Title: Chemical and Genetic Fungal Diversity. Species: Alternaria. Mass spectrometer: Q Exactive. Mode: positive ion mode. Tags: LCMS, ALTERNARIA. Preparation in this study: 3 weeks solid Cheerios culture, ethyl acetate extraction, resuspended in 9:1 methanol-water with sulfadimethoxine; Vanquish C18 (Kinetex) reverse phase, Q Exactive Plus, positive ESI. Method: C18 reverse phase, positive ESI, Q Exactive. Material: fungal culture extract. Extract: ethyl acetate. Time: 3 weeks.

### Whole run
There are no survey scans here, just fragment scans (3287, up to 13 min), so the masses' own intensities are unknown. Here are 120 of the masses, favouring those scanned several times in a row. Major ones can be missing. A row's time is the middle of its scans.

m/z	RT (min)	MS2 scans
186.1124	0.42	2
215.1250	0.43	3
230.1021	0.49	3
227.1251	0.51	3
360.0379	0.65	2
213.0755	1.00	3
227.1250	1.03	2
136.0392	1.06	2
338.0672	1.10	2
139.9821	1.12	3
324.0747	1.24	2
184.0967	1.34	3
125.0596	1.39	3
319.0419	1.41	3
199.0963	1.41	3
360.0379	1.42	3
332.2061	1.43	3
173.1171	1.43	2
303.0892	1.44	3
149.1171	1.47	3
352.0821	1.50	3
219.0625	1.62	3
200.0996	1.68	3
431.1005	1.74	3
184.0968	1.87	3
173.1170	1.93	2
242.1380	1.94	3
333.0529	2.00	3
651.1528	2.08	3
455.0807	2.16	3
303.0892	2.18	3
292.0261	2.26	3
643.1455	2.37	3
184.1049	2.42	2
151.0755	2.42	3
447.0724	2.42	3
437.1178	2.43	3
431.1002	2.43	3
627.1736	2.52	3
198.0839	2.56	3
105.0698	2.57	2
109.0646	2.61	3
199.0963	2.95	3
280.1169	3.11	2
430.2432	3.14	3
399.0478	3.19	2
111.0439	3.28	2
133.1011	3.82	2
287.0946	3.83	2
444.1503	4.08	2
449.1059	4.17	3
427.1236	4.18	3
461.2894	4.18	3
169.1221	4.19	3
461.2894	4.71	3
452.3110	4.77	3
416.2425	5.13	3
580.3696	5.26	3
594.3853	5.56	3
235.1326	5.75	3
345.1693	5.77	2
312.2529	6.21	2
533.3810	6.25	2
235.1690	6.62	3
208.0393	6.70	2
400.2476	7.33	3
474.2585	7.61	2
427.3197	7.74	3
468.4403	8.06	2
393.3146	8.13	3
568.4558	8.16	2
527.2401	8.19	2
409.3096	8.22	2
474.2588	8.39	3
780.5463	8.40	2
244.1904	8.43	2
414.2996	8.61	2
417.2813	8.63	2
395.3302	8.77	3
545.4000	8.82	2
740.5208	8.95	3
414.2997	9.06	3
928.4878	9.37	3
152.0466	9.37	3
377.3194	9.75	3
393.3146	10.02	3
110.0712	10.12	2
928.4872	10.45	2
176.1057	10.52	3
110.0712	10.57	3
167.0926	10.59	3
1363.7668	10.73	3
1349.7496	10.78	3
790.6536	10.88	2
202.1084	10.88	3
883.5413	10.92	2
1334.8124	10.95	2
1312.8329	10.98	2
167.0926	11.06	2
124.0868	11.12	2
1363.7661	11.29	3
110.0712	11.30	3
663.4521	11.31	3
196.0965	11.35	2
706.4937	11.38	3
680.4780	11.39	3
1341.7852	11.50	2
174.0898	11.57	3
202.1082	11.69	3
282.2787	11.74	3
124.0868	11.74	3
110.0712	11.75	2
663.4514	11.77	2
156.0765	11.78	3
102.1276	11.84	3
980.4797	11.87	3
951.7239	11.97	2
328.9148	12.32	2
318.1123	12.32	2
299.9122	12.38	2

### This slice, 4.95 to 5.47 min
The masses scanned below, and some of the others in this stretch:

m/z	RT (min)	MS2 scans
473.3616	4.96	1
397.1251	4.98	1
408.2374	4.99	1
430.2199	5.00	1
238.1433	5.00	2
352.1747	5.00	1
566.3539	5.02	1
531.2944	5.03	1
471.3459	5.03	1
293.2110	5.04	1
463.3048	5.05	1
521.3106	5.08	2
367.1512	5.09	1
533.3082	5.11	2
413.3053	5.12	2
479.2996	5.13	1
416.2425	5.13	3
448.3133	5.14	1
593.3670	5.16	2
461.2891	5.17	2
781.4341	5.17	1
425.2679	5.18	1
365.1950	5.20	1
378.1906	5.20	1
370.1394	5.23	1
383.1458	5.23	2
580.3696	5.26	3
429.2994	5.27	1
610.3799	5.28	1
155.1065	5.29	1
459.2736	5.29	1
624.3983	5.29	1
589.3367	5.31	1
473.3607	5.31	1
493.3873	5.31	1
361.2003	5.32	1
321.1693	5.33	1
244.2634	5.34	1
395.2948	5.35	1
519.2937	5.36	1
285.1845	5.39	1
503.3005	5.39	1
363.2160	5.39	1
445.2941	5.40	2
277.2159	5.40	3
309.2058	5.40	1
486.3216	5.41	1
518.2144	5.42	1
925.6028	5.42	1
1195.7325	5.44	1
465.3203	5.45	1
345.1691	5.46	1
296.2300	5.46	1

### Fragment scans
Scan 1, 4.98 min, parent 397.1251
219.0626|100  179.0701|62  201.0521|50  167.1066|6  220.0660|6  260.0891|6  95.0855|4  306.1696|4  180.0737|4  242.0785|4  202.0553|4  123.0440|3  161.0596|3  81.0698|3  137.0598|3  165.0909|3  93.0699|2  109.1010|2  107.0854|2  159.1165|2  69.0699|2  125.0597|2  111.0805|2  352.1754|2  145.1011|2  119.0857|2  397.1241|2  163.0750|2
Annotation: Ion C20H22NaO7+, likely [M+Na]+ of C20H22O7; structure open. (p = 0.98).
Annotated peaks: 95.0855: C7H11+; 167.1066: C10H15O2+; 179.0701: C10H11O3+; 201.0521: C10H10NaO3+ (loss of C10H12O4); 219.0626: C10H12NaO4+ (loss of C10H10O3); 397.1241: precursor

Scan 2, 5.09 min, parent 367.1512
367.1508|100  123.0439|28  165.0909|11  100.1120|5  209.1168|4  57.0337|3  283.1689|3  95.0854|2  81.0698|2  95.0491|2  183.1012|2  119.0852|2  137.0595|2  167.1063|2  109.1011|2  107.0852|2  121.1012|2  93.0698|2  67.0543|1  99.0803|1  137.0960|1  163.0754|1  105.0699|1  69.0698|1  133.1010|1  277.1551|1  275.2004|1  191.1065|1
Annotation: Ion C20H24NaO5+, likely [M+Na]+ of C20H24O5; structure open. (p = 0.91).
Annotated peaks: 57.0337: C3H5O+; 67.0543: C5H7+; 69.0698: C5H9+; 81.0698: C6H9+; 93.0698: C7H9+; 95.0491: C6H7O+; 95.0854: C7H11+; 99.0803: C6H11O+; 105.0699: C8H9+; 107.0852: C8H11+; 109.1011: C8H13+; 119.0852: C9H11+; 121.1012: C9H13+; 123.0439: C7H7O2+; 133.1010: C10H13+; 137.0595: C8H9O2+; 137.0960: C9H13O+; 163.0754: C10H11O2+; 165.0909: C10H13O2+; 167.1063: C10H15O2+; 183.1012: C10H15O3+ (loss of C10H9NaO2); 191.1065: C12H15O2+ (loss of C8H9NaO3); 209.1168: C12H17O3+ (loss of C8H7NaO2); 277.1551: C18H22NaO+ (loss of C2H2O4); 283.1689: C19H23O2+ (loss of CHNaO3); 367.1508: precursor

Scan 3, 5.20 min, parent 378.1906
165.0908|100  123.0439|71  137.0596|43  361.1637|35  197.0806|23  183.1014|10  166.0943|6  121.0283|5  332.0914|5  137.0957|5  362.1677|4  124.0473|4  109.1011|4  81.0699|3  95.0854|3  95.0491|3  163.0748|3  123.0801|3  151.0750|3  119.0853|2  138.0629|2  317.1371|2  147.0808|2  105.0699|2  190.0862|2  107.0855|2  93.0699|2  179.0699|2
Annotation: Ion C20H28NO6+, likely [M+NH4]+ of C20H24O6; structure open. (p = 0.99).
Annotated peaks: 121.0283: C7H5O2+; 123.0439: C7H7O2+; 137.0596: C8H9O2+; 137.0957: C9H13O+; 165.0908: C10H13O2+; 183.1014: C10H15O3+ (loss of C10H13NO3); 197.0806: C10H13O4+ (loss of C10H15NO2); 361.1637: C20H25O6+ (loss of NH3)

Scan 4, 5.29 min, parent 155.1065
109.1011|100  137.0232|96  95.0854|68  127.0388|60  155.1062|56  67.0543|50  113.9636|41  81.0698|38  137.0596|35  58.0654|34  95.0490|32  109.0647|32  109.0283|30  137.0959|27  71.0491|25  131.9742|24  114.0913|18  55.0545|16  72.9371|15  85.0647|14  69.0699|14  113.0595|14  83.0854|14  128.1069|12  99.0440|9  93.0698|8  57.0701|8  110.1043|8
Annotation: Composition C9H15O2+; not identified further. (p = 1.00).
Annotated peaks: 55.0545: C4H7+ (loss of C5H8O2); 57.0701: C4H9+ (loss of C5H6O2); 67.0543: C5H7+ (loss of C4H8O2); 69.0699: C5H9+ (loss of C4H6O2); 71.0491: C4H7O+ (loss of C5H8O); 81.0698: C6H9+ (loss of C3H6O2); 83.0854: C6H11+ (loss of C3H4O2); 85.0647: C5H9O+ (loss of C4H6O); 93.0698: C7H9+ (loss of C2H6O2); 95.0490: C6H7O+ (loss of C3H8O); 95.0854: C7H11+ (loss of C2H4O2); 99.0440: C5H7O2+ (loss of C4H8); 109.0647: C7H9O+ (loss of C2H6O); 109.1011: C8H13+ (loss of CH2O2); 113.0595: C6H9O2+ (loss of C3H6); 137.0959: C9H13O+ (loss of H2O); 155.1062: precursor

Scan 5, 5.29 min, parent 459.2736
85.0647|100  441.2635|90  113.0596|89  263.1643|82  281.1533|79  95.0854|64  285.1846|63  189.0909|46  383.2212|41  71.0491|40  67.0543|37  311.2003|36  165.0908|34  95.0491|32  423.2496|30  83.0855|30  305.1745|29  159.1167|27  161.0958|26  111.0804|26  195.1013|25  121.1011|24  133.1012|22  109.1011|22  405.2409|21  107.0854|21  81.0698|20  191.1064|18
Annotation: Composition C27H39O6+; not identified further. (p = 0.98).
Annotated peaks: 67.0543: C5H7+; 71.0491: C4H7O+; 81.0698: C6H9+; 83.0855: C6H11+; 85.0647: C5H9O+; 95.0491: C6H7O+; 95.0854: C7H11+; 107.0854: C8H11+; 109.1011: C8H13+; 111.0804: C7H11O+; 113.0596: C6H9O2+; 121.1011: C9H13+; 133.1012: C10H13+; 159.1167: C12H15+; 161.0958: C11H13O+; 165.0908: C10H13O2+; 189.0909: C12H13O2+; 191.1064: C12H15O2+; 195.1013: C11H15O3+; 263.1643: C16H23O3+ (loss of C11H16O3); 281.1533: C19H21O2+ (loss of C8H18O4); 285.1846: C19H25O2+ (loss of C8H14O4); 305.1745: C18H25O4+ (loss of C9H14O2); 311.2003: C21H27O2+ (loss of C6H12O4); 383.2212: C24H31O4+ (loss of C3H8O2); 405.2409: C27H33O3+ (loss of 3 H2O); 441.2635: C27H37O5+ (loss of H2O)

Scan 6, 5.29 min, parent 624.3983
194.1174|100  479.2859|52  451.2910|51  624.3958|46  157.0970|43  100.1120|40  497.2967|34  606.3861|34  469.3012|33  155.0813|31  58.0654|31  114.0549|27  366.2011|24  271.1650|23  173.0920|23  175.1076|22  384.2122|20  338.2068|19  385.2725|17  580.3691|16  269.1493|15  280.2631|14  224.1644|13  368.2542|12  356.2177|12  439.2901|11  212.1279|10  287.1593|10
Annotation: Ion C31H54N5O8+, likely [M+H]+ of C31H53N5O8; structure open. (p = 0.97). Class: Peptidomimetics.
Annotated peaks: 58.0654: C3H8N+; 100.1120: C6H14N+; 114.0549: C5H8NO2+; 155.0813: C7H11N2O2+; 157.0970: C7H13N2O2+; 173.0920: C7H13N2O3+; 175.1076: C7H15N2O3+; 194.1174: C11H16NO2+; 212.1279: C11H18NO3+; 224.1644: C13H22NO2+; 269.1493: C13H21N2O4+; 271.1650: C13H23N2O4+; 280.2631: C18H34NO+; 287.1593: C13H23N2O5+; 338.2068: C17H28N3O4+; 356.2177: C17H30N3O5+; 366.2011: C18H28N3O5+; 368.2542: C19H34N3O4+; 384.2122: C18H30N3O6+; 385.2725: C25H37O3+; 439.2901: C22H39N4O5+ (loss of C9H15NO3); 451.2910: C23H39N4O5+ (loss of C8H15NO3); 469.3012: C23H41N4O6+ (loss of C8H13NO2); 479.2859: C24H39N4O6+ (loss of C7H15NO2); 497.2967: C24H41N4O7+ (loss of C7H13NO); 580.3691: C29H50N5O7+ (loss of C2H4O); 606.3861: C31H52N5O7+ (loss of H2O); 624.3958: precursor

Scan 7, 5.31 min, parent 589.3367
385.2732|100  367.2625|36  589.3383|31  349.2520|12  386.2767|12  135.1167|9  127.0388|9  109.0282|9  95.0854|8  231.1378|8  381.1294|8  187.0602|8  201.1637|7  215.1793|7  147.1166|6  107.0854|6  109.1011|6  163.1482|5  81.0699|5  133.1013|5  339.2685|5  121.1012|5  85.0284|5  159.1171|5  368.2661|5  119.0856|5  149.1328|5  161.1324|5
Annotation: Ion C33H49O9+, likely [M+H]+ of C33H48O9; structure open. (p = 0.91).
Annotated peaks: 81.0699: C6H9+; 85.0284: C4H5O2+; 95.0854: C7H11+; 107.0854: C8H11+; 109.0282: C6H5O2+; 109.1011: C8H13+; 119.0856: C9H11+; 121.1012: C9H13+; 127.0388: C6H7O3+; 133.1013: C10H13+; 135.1167: C10H15+; 147.1166: C11H15+; 149.1328: C11H17+; 159.1171: C12H15+; 161.1324: C12H17+; 163.1482: C12H19+; 187.0602: C8H11O5+; 201.1637: C15H21+; 215.1793: C16H23+; 231.1378: C15H19O2+; 339.2685: C24H35O+; 349.2520: C25H33O+; 367.2625: C25H35O2+; 385.2732: C25H37O3+; 589.3383: precursor

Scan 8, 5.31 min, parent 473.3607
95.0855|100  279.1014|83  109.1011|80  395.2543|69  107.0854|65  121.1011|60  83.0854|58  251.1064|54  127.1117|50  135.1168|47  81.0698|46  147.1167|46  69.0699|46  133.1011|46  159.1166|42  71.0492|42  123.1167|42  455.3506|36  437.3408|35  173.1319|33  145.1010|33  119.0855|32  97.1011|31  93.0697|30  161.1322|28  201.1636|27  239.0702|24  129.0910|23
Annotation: Composition C30H49O4+; not identified further. (p = 0.97).
Annotated peaks: 69.0699: C5H9+; 71.0492: C4H7O+; 81.0698: C6H9+; 83.0854: C6H11+; 93.0697: C7H9+; 95.0855: C7H11+; 97.1011: C7H13+; 107.0854: C8H11+; 109.1011: C8H13+; 119.0855: C9H11+; 121.1011: C9H13+; 123.1167: C9H15+; 127.1117: C8H15O+; 129.0910: C7H13O2+; 133.1011: C10H13+; 135.1168: C10H15+; 145.1010: C11H13+; 147.1167: C11H15+; 159.1166: C12H15+; 161.1322: C12H17+; 173.1319: C13H17+; 201.1636: C15H21+; 437.3408: C30H45O2+ (loss of 2 H2O); 455.3506: C30H47O3+ (loss of H2O)

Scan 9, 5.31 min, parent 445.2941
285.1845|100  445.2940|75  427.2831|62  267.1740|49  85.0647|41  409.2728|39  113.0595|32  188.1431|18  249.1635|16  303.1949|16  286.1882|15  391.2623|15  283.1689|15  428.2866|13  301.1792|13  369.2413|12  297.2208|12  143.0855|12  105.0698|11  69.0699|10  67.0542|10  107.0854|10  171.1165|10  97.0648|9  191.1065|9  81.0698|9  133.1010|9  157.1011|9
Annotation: Composition C27H41O5+; not identified further. (p = 1.00). Class: Steroids and steroid derivatives.
Annotated peaks: 67.0542: C5H7+; 69.0699: C5H9+; 81.0698: C6H9+; 85.0647: C5H9O+; 97.0648: C6H9O+; 105.0698: C8H9+; 107.0854: C8H11+; 113.0595: C6H9O2+; 133.1010: C10H13+; 143.0855: C11H11+; 157.1011: C12H13+; 171.1165: C13H15+; 191.1065: C12H15O2+; 267.1740: C19H23O+ (loss of C8H18O4); 283.1689: C19H23O2+ (loss of C8H18O3); 285.1845: C19H25O2+ (loss of C8H16O3); 297.2208: C21H29O+ (loss of C6H12O4); 301.1792: C19H25O3+ (loss of C8H16O2); 303.1949: C19H27O3+ (loss of C8H14O2); 369.2413: C24H33O3+ (loss of C3H8O2); 391.2623: C27H35O2+ (loss of 3 H2O); 409.2728: C27H37O3+ (loss of 2 H2O); 427.2831: C27H39O4+ (loss of H2O); 445.2940: precursor

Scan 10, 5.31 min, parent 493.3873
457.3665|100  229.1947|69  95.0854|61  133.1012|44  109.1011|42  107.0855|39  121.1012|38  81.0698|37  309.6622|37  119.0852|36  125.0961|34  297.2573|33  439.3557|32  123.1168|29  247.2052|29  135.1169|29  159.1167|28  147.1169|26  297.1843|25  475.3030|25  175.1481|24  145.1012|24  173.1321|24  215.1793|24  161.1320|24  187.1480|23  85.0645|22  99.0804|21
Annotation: Ion formula probably C30H53O5+. (p = 0.83).
Candidates for C30H52O5 [M+H]+, with the chance of each: protopanaxatriol oxide II, CC(C)(O)C1CCC(C)(C2CCC3(C)C2C(O)CC2C4(C)CCC(O)C(C)(C)C4C(O)CC23C)O1 14%; CC1(C)OC(C)(C2CCC3(C)C2C(O)CC2C4(C)CCC(O)C(C)(C)C4C(O)CC23C)CCC1O 8%; not listed 78%
Annotated peaks: 81.0698: C6H9+; 85.0645: C5H9O+; 95.0854: C7H11+; 99.0804: C6H11O+; 107.0855: C8H11+; 109.1011: C8H13+; 119.0852: C9H11+; 121.1012: C9H13+; 123.1168: C9H15+; 125.0961: C8H13O+; 133.1012: C10H13+; 135.1169: C10H15+; 145.1012: C11H13+; 147.1169: C11H15+; 159.1167: C12H15+; 161.1320: C12H17+; 173.1321: C13H17+; 175.1481: C13H19+; 187.1480: C14H19+; 215.1793: C16H23+; 229.1947: C17H25+; 247.2052: C17H27O+; 439.3557: C30H47O2+ (loss of 3 H2O); 457.3665: C30H49O3+ (loss of 2 H2O)

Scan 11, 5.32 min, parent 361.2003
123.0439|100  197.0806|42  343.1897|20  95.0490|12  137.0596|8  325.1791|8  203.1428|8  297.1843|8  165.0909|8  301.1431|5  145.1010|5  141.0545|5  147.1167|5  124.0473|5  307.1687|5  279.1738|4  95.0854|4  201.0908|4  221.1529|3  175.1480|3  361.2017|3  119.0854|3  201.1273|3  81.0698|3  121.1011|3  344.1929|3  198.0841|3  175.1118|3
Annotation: Composition C21H29O5+; not identified further. (p = 1.00). Class: Prenol lipids.
Annotated peaks: 95.0490: C6H7O+; 95.0854: C7H11+; 123.0439: C7H7O2+; 137.0596: C8H9O2+; 141.0545: C7H9O3+; 145.1010: C11H13+; 147.1167: C11H15+; 165.0909: C10H13O2+ (loss of C11H16O3); 197.0806: C10H13O4+ (loss of C11H16O); 203.1428: C14H19O+ (loss of C7H10O4); 279.1738: C20H23O+; 297.1843: C20H25O2+ (loss of CH2O2 + H2O); 301.1431: C18H21O4+ (loss of C3H8O); 307.1687: C21H23O2+ (loss of 3 H2O); 325.1791: C21H25O3+ (loss of 2 H2O); 343.1897: C21H27O4+ (loss of H2O); 361.2017: precursor

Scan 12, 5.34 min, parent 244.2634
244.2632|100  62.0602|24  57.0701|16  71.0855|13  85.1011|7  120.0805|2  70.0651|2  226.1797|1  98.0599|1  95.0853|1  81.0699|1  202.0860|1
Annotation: Composition C15H34NO+; not identified further. (p = 1.00).
Annotated peaks: 57.0701: C4H9+ (loss of C11H25NO); 62.0602: C2H8NO+ (loss of C13H26); 70.0651: C4H8N+; 71.0855: C5H11+ (loss of C10H23NO); 85.1011: C6H13+ (loss of C9H21NO); 244.2632: precursor

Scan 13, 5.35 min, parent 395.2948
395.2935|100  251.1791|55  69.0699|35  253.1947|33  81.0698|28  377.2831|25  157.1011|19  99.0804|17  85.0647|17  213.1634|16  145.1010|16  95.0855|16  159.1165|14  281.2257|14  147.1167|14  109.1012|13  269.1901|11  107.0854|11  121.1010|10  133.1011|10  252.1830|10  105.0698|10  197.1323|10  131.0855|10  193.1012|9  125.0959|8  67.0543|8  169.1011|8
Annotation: Composition C27H39O2+; not identified further. (p = 1.00).
Annotated peaks: 67.0543: C5H7+; 69.0699: C5H9+; 81.0698: C6H9+; 85.0647: C5H9O+; 95.0855: C7H11+; 99.0804: C6H11O+; 105.0698: C8H9+; 107.0854: C8H11+; 109.1012: C8H13+; 121.1010: C9H13+; 125.0959: C8H13O+; 131.0855: C10H11+; 133.1011: C10H13+; 145.1010: C11H13+; 147.1167: C11H15+; 157.1011: C12H13+; 159.1165: C12H15+; 169.1011: C13H13+; 193.1012: C15H13+; 197.1323: C15H17+ (loss of C12H22O2); 213.1634: C16H21+ (loss of C11H18O2); 251.1791: C19H23+ (loss of C8H16O2); 253.1947: C19H25+ (loss of C8H14O2); 269.1901: C19H25O+ (loss of C8H14O); 281.2257: C21H29+ (loss of C6H10O2); 377.2831: C27H37O+ (loss of H2O); 395.2935: precursor

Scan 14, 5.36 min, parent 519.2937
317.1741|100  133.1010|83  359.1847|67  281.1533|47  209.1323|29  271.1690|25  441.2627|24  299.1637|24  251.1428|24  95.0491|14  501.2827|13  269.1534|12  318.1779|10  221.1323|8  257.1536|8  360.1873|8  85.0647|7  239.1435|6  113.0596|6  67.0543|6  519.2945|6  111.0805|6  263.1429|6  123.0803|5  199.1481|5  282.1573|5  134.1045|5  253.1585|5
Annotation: Composition C29H43O8+; not identified further. (p = 0.99). Class: Steroids and steroid derivatives.
Annotated peaks: 67.0543: C5H7+; 85.0647: C5H9O+; 95.0491: C6H7O+; 111.0805: C7H11O+; 113.0596: C6H9O2+; 123.0803: C8H11O+; 133.1010: C10H13+; 199.1481: C15H19+; 209.1323: C16H17+; 221.1323: C17H17+; 239.1435: C17H19O+; 251.1428: C18H19O+; 253.1585: C18H21O+; 257.1536: C17H21O2+; 263.1429: C19H19O+; 269.1534: C18H21O2+; 271.1690: C18H23O2+; 281.1533: C19H21O2+; 299.1637: C19H23O3+; 317.1741: C19H25O4+; 359.1847: C21H27O5+ (loss of C8H16O3); 441.2627: C27H37O5+ (loss of C2H6O3); 501.2827: C29H41O7+ (loss of H2O); 519.2945: precursor

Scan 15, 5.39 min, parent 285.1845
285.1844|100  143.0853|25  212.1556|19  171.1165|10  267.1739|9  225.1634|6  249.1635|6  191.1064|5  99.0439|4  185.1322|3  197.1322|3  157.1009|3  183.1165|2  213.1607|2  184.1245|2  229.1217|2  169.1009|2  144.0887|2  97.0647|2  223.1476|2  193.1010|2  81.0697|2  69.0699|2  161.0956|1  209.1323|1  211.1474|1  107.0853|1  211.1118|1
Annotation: Composition C19H25O2+; not identified further. (p = 0.96).
Annotated peaks: 69.0699: C5H9+; 81.0697: C6H9+; 97.0647: C6H9O+ (loss of C13H16O); 99.0439: C5H7O2+ (loss of C14H18); 107.0853: C8H11+ (loss of C11H14O2); 143.0853: C11H11+ (loss of C8H14O2); 157.1009: C12H13+ (loss of C7H12O2); 161.0956: C11H13O+ (loss of C8H12O); 169.1009: C13H13+ (loss of C6H12O2); 171.1165: C13H15+ (loss of C6H10O2); 183.1165: C14H15+ (loss of C5H10O2); 185.1322: C14H17+ (loss of C5H8O2); 191.1064: C12H15O2+ (loss of C7H10); 197.1322: C15H17+ (loss of C4H8O2); 209.1323: C16H17+ (loss of C3H8O2); 211.1118: C15H15O+ (loss of C4H10O); 211.1474: C16H19+ (loss of C3H6O2); 212.1556: C16H20+•; 223.1476: C17H19+ (loss of C2H6O2); 225.1634: C17H21+ (loss of C2H4O2); 229.1217: C15H17O2+ (loss of C4H8); 249.1635: C19H21+ (loss of 2 H2O); 267.1739: C19H23O+ (loss of H2O); 285.1844: precursor

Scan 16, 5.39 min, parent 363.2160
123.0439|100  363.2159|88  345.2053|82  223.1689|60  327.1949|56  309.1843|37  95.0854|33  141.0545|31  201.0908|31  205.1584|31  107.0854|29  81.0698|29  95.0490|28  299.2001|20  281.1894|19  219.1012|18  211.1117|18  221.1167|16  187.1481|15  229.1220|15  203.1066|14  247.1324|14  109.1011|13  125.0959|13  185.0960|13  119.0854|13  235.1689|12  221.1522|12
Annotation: Ion C21H31O5+, likely [M+H]+ of C21H30O5; structure open. (p = 0.97). Class: Prenol lipids.
Candidates for C21H30O5 [M+H]+, with the chance of each: Tricycloalternarene K, CC(CCCC(C)C1=CCC2(C)OC3=C(CC12)C(=O)CCC3O)C(=O)O 8%; CC(CCCC(C)C1=CCC2(C)OC3=C(CC12)C(=O)C(O)CC3)C(=O)O 4%; CC(C=O)=CCCC(C)C1=CCC(C)(O)C1CC1=C(O)CCC(O)C1=O 3%; not listed 85%
Annotated peaks: 81.0698: C6H9+; 95.0490: C6H7O+; 95.0854: C7H11+; 107.0854: C8H11+; 109.1011: C8H13+; 119.0854: C9H11+; 123.0439: C7H7O2+; 125.0959: C8H13O+; 141.0545: C7H9O3+; 185.0960: C13H13O+ (loss of C8H18O4); 187.1481: C14H19+ (loss of C7H12O5); 201.0908: C13H13O2+ (loss of C8H18O3); 203.1066: C13H15O2+ (loss of C8H16O3); 205.1584: C14H21O+ (loss of C7H10O4); 219.1012: C13H15O3+ (loss of C8H16O2); 221.1167: C13H17O3+ (loss of C8H14O2); 223.1689: C14H23O2+ (loss of C7H8O3); 229.1220: C15H17O2+ (loss of C6H14O3); 235.1689: C15H23O2+ (loss of C6H8O3); 247.1324: C15H19O3+ (loss of C6H12O2); 281.1894: C20H25O+; 299.2001: C20H27O2+ (loss of CH2O2 + H2O); 309.1843: C21H25O2+ (loss of 3 H2O); 327.1949: C21H27O3+ (loss of 2 H2O); 345.2053: C21H29O4+ (loss of H2O); 363.2159: precursor

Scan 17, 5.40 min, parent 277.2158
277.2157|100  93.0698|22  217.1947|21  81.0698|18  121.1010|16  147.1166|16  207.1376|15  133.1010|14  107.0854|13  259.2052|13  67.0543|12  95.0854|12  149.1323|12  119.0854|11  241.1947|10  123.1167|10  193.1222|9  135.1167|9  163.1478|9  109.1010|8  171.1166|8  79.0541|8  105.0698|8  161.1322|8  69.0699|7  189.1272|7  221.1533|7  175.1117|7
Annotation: Composition C18H29O2+; not identified further. (p = 1.00). Class: Fatty Acyls.
Annotated peaks: 67.0543: C5H7+; 69.0699: C5H9+; 79.0541: C6H7+ (loss of C12H22O2); 81.0698: C6H9+ (loss of C12H20O2); 93.0698: C7H9+ (loss of C11H20O2); 95.0854: C7H11+ (loss of C11H18O2); 105.0698: C8H9+ (loss of C10H20O2); 107.0854: C8H11+ (loss of C10H18O2); 109.1010: C8H13+ (loss of C10H16O2); 119.0854: C9H11+ (loss of C9H18O2); 121.1010: C9H13+ (loss of C9H16O2); 123.1167: C9H15+ (loss of C9H14O2); 133.1010: C10H13+ (loss of C8H16O2); 135.1167: C10H15+ (loss of C8H14O2); 147.1166: C11H15+ (loss of C7H14O2); 149.1323: C11H17+ (loss of C7H12O2); 161.1322: C12H17+ (loss of C6H12O2); 163.1478: C12H19+ (loss of C6H10O2); 175.1117: C12H15O+ (loss of C6H14O); 189.1272: C13H17O+ (loss of C5H12O); 193.1222: C12H17O2+ (loss of C6H12); 207.1376: C13H19O2+ (loss of C5H10); 217.1947: C16H25+ (loss of C2H4O2); 221.1533: C14H21O2+ (loss of C4H8); 241.1947: C18H25+ (loss of 2 H2O); 259.2052: C18H27O+ (loss of H2O); 277.2157: precursor

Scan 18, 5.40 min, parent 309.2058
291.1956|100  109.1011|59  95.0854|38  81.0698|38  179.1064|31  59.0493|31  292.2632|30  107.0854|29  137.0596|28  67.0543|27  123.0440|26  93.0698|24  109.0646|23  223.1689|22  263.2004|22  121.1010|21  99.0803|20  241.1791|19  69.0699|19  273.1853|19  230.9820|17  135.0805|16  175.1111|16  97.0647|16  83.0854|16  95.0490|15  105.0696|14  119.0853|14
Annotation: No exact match. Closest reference: FA 18:2;O3 ([M+H-2H2O]+ 293.2111), shifted by +15.9949 (+O). That gives C18H29O4+. Treat the relationship as a lead only.
Annotated peaks: 67.0543: C5H7+; 69.0699: C5H9+; 81.0698: C6H9+; 83.0854: C6H11+; 93.0698: C7H9+; 95.0490: C6H7O+; 95.0854: C7H11+; 97.0647: C6H9O+; 99.0803: C6H11O+; 105.0696: C8H9+; 107.0854: C8H11+; 109.0646: C7H9O+; 109.1011: C8H13+; 119.0853: C9H11+ (loss of C9H18O4); 121.1010: C9H13+ (loss of C9H16O4); 123.0440: C7H7O2+ (loss of C11H22O2); 135.0805: C9H11O+ (loss of C9H18O3); 137.0596: C8H9O2+ (loss of C10H20O2); 175.1111: C12H15O+ (loss of C6H14O3); 179.1064: C11H15O2+ (loss of C7H14O2); 263.2004: C17H27O2+ (loss of CH2O2); 273.1853: C18H25O2+ (loss of 2 H2O); 291.1956: C18H27O3+ (loss of H2O)

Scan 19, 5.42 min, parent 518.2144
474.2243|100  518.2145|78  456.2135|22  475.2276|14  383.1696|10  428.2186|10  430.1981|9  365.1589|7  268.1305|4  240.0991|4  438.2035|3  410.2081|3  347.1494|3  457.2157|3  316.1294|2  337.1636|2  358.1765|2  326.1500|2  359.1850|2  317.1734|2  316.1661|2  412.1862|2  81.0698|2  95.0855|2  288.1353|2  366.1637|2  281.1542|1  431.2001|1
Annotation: Ion C28H33NNaO7+, likely [M+Na]+ of C28H33NO7; structure open. (p = 0.98). Class: Cytochalasans.
Annotated peaks: 365.1589: C19H25O7+ (loss of C9H8NNa); 383.1696: C20H26NNaO5+•; 428.2186: C26H31NNaO3+ (loss of C2H2O4); 430.1981: C25H29NNaO4+ (loss of C3H4O3); 456.2135: C27H31NNaO4+ (loss of CH2O3); 474.2243: C27H33NNaO5+ (loss of CO2); 518.2145: precursor

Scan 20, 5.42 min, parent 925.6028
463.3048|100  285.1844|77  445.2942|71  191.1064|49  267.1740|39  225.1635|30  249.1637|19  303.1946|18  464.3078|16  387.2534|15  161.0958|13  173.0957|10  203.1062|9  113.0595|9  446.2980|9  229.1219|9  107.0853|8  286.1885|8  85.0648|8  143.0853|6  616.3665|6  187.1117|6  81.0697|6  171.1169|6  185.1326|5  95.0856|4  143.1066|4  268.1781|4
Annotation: Composition C54H85O12+; not identified further. (p = 0.92). Class: Steroids and steroid derivatives.
Annotated peaks: 81.0697: C6H9+; 85.0648: C5H9O+; 95.0856: C7H11+; 107.0853: C8H11+; 113.0595: C6H9O2+; 143.0853: C11H11+; 161.0958: C11H13O+; 171.1169: C13H15+; 173.0957: C12H13O+; 185.1326: C14H17+; 187.1117: C13H15O+; 191.1064: C12H15O2+; 203.1062: C13H15O2+; 225.1635: C17H21+; 229.1219: C15H17O2+; 249.1637: C19H21+; 267.1740: C19H23O+; 285.1844: C19H25O2+; 303.1946: C19H27O3+; 387.2534: C24H35O4+; 445.2942: C27H41O5+; 463.3048: C27H43O6+

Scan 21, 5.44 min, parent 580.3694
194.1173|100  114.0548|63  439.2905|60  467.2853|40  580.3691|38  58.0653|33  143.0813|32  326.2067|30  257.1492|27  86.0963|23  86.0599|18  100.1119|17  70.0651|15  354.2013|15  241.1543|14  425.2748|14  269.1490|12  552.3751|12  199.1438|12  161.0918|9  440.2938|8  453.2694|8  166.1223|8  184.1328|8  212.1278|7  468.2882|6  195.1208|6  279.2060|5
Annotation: Composition C29H50N5O7+; not identified further. (p = 1.00). Class: Peptidomimetics.
Annotated peaks: 58.0653: C3H8N+; 70.0651: C4H8N+; 86.0599: C4H8NO+; 86.0963: C5H12N+; 100.1119: C6H14N+; 114.0548: C5H8NO2+; 143.0813: C6H11N2O2+; 161.0918: C6H13N2O3+; 166.1223: C10H16NO+; 184.1328: C10H18NO2+; 194.1173: C11H16NO2+; 199.1438: C10H19N2O2+; 212.1278: C11H18NO3+; 241.1543: C12H21N2O3+; 257.1492: C12H21N2O4+; 269.1490: C13H21N2O4+; 279.2060: C16H27N2O2+; 326.2067: C16H28N3O4+; 354.2013: C17H28N3O5+; 425.2748: C21H37N4O5+ (loss of C8H13NO2); 439.2905: C22H39N4O5+ (loss of C7H11NO2); 453.2694: C22H37N4O6+ (loss of C7H13NO); 467.2853: C23H39N4O6+ (loss of C6H11NO); 552.3751: C28H50N5O6+ (loss of CO); 580.3691: precursor

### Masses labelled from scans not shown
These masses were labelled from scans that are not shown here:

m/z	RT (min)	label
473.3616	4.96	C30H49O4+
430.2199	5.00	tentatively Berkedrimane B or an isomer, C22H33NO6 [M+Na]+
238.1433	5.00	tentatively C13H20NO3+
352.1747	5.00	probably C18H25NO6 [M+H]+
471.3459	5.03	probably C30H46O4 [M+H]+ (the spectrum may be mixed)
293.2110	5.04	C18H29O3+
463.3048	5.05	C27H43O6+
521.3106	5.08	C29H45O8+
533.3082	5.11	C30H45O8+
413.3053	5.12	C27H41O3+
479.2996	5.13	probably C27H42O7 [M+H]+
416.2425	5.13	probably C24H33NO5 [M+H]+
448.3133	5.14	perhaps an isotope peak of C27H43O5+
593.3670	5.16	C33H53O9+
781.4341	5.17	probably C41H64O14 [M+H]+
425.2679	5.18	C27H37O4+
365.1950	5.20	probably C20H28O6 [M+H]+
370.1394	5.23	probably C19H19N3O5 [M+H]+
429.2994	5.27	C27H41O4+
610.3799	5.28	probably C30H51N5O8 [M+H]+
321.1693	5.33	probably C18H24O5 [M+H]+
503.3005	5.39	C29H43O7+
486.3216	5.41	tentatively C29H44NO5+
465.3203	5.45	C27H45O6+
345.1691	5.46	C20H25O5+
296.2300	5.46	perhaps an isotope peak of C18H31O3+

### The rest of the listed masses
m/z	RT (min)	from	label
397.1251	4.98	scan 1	probably C20H22O7 [M+Na]+
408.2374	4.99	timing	probably [M+H]+ of the molecule that gives 430.2199 (tentatively Berkedrimane B or an isomer)
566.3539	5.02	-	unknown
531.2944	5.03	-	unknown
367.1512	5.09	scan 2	probably C20H24O5 [M+Na]+
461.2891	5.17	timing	probably [M+H-H2O]+ of the molecule that gives 479.2996 (C27H42O7)
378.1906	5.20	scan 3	probably C20H24O6 [M+NH4]+
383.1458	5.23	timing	probably [M+Na]+ of the molecule that gives 378.1906 (C20H24O6)
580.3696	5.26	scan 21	C29H50N5O7+
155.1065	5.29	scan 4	C9H15O2+
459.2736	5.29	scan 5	C27H39O6+
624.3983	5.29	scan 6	probably C31H53N5O8 [M+H]+
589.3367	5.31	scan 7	probably C33H48O9 [M+H]+
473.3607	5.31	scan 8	C30H49O4+
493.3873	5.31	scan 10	tentatively C30H53O5+
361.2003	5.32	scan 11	C21H29O5+
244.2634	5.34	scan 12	C15H34NO+
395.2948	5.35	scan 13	C27H39O2+
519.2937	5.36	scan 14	C29H43O8+
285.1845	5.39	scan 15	C19H25O2+
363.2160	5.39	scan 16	probably C21H30O5 [M+H]+
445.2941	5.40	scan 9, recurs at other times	C27H41O5+ (perhaps background, or a peak's tail)
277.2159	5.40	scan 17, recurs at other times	C18H29O2+ (perhaps background, or a peak's tail)
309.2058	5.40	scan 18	C18H29O4+
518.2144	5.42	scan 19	probably C28H33NO7 [M+Na]+
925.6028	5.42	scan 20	C54H85O12+
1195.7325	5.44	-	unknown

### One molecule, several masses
- At 5.00 min, 2 masses probably come from one molecule, tentatively Berkedrimane B or an isomer (C22H33NO6): 430.2199 [M+Na]+ and 408.2374 [M+H]+.
- At 5.13 min, 2 masses probably come from one molecule, C27H42O7: 479.2996 [M+H]+ and 461.2891 [M+H-H2O]+.
- At 5.20 min, 2 masses probably come from one molecule, C20H24O6: 378.1906 [M+NH4]+ and 383.1458 [M+Na]+.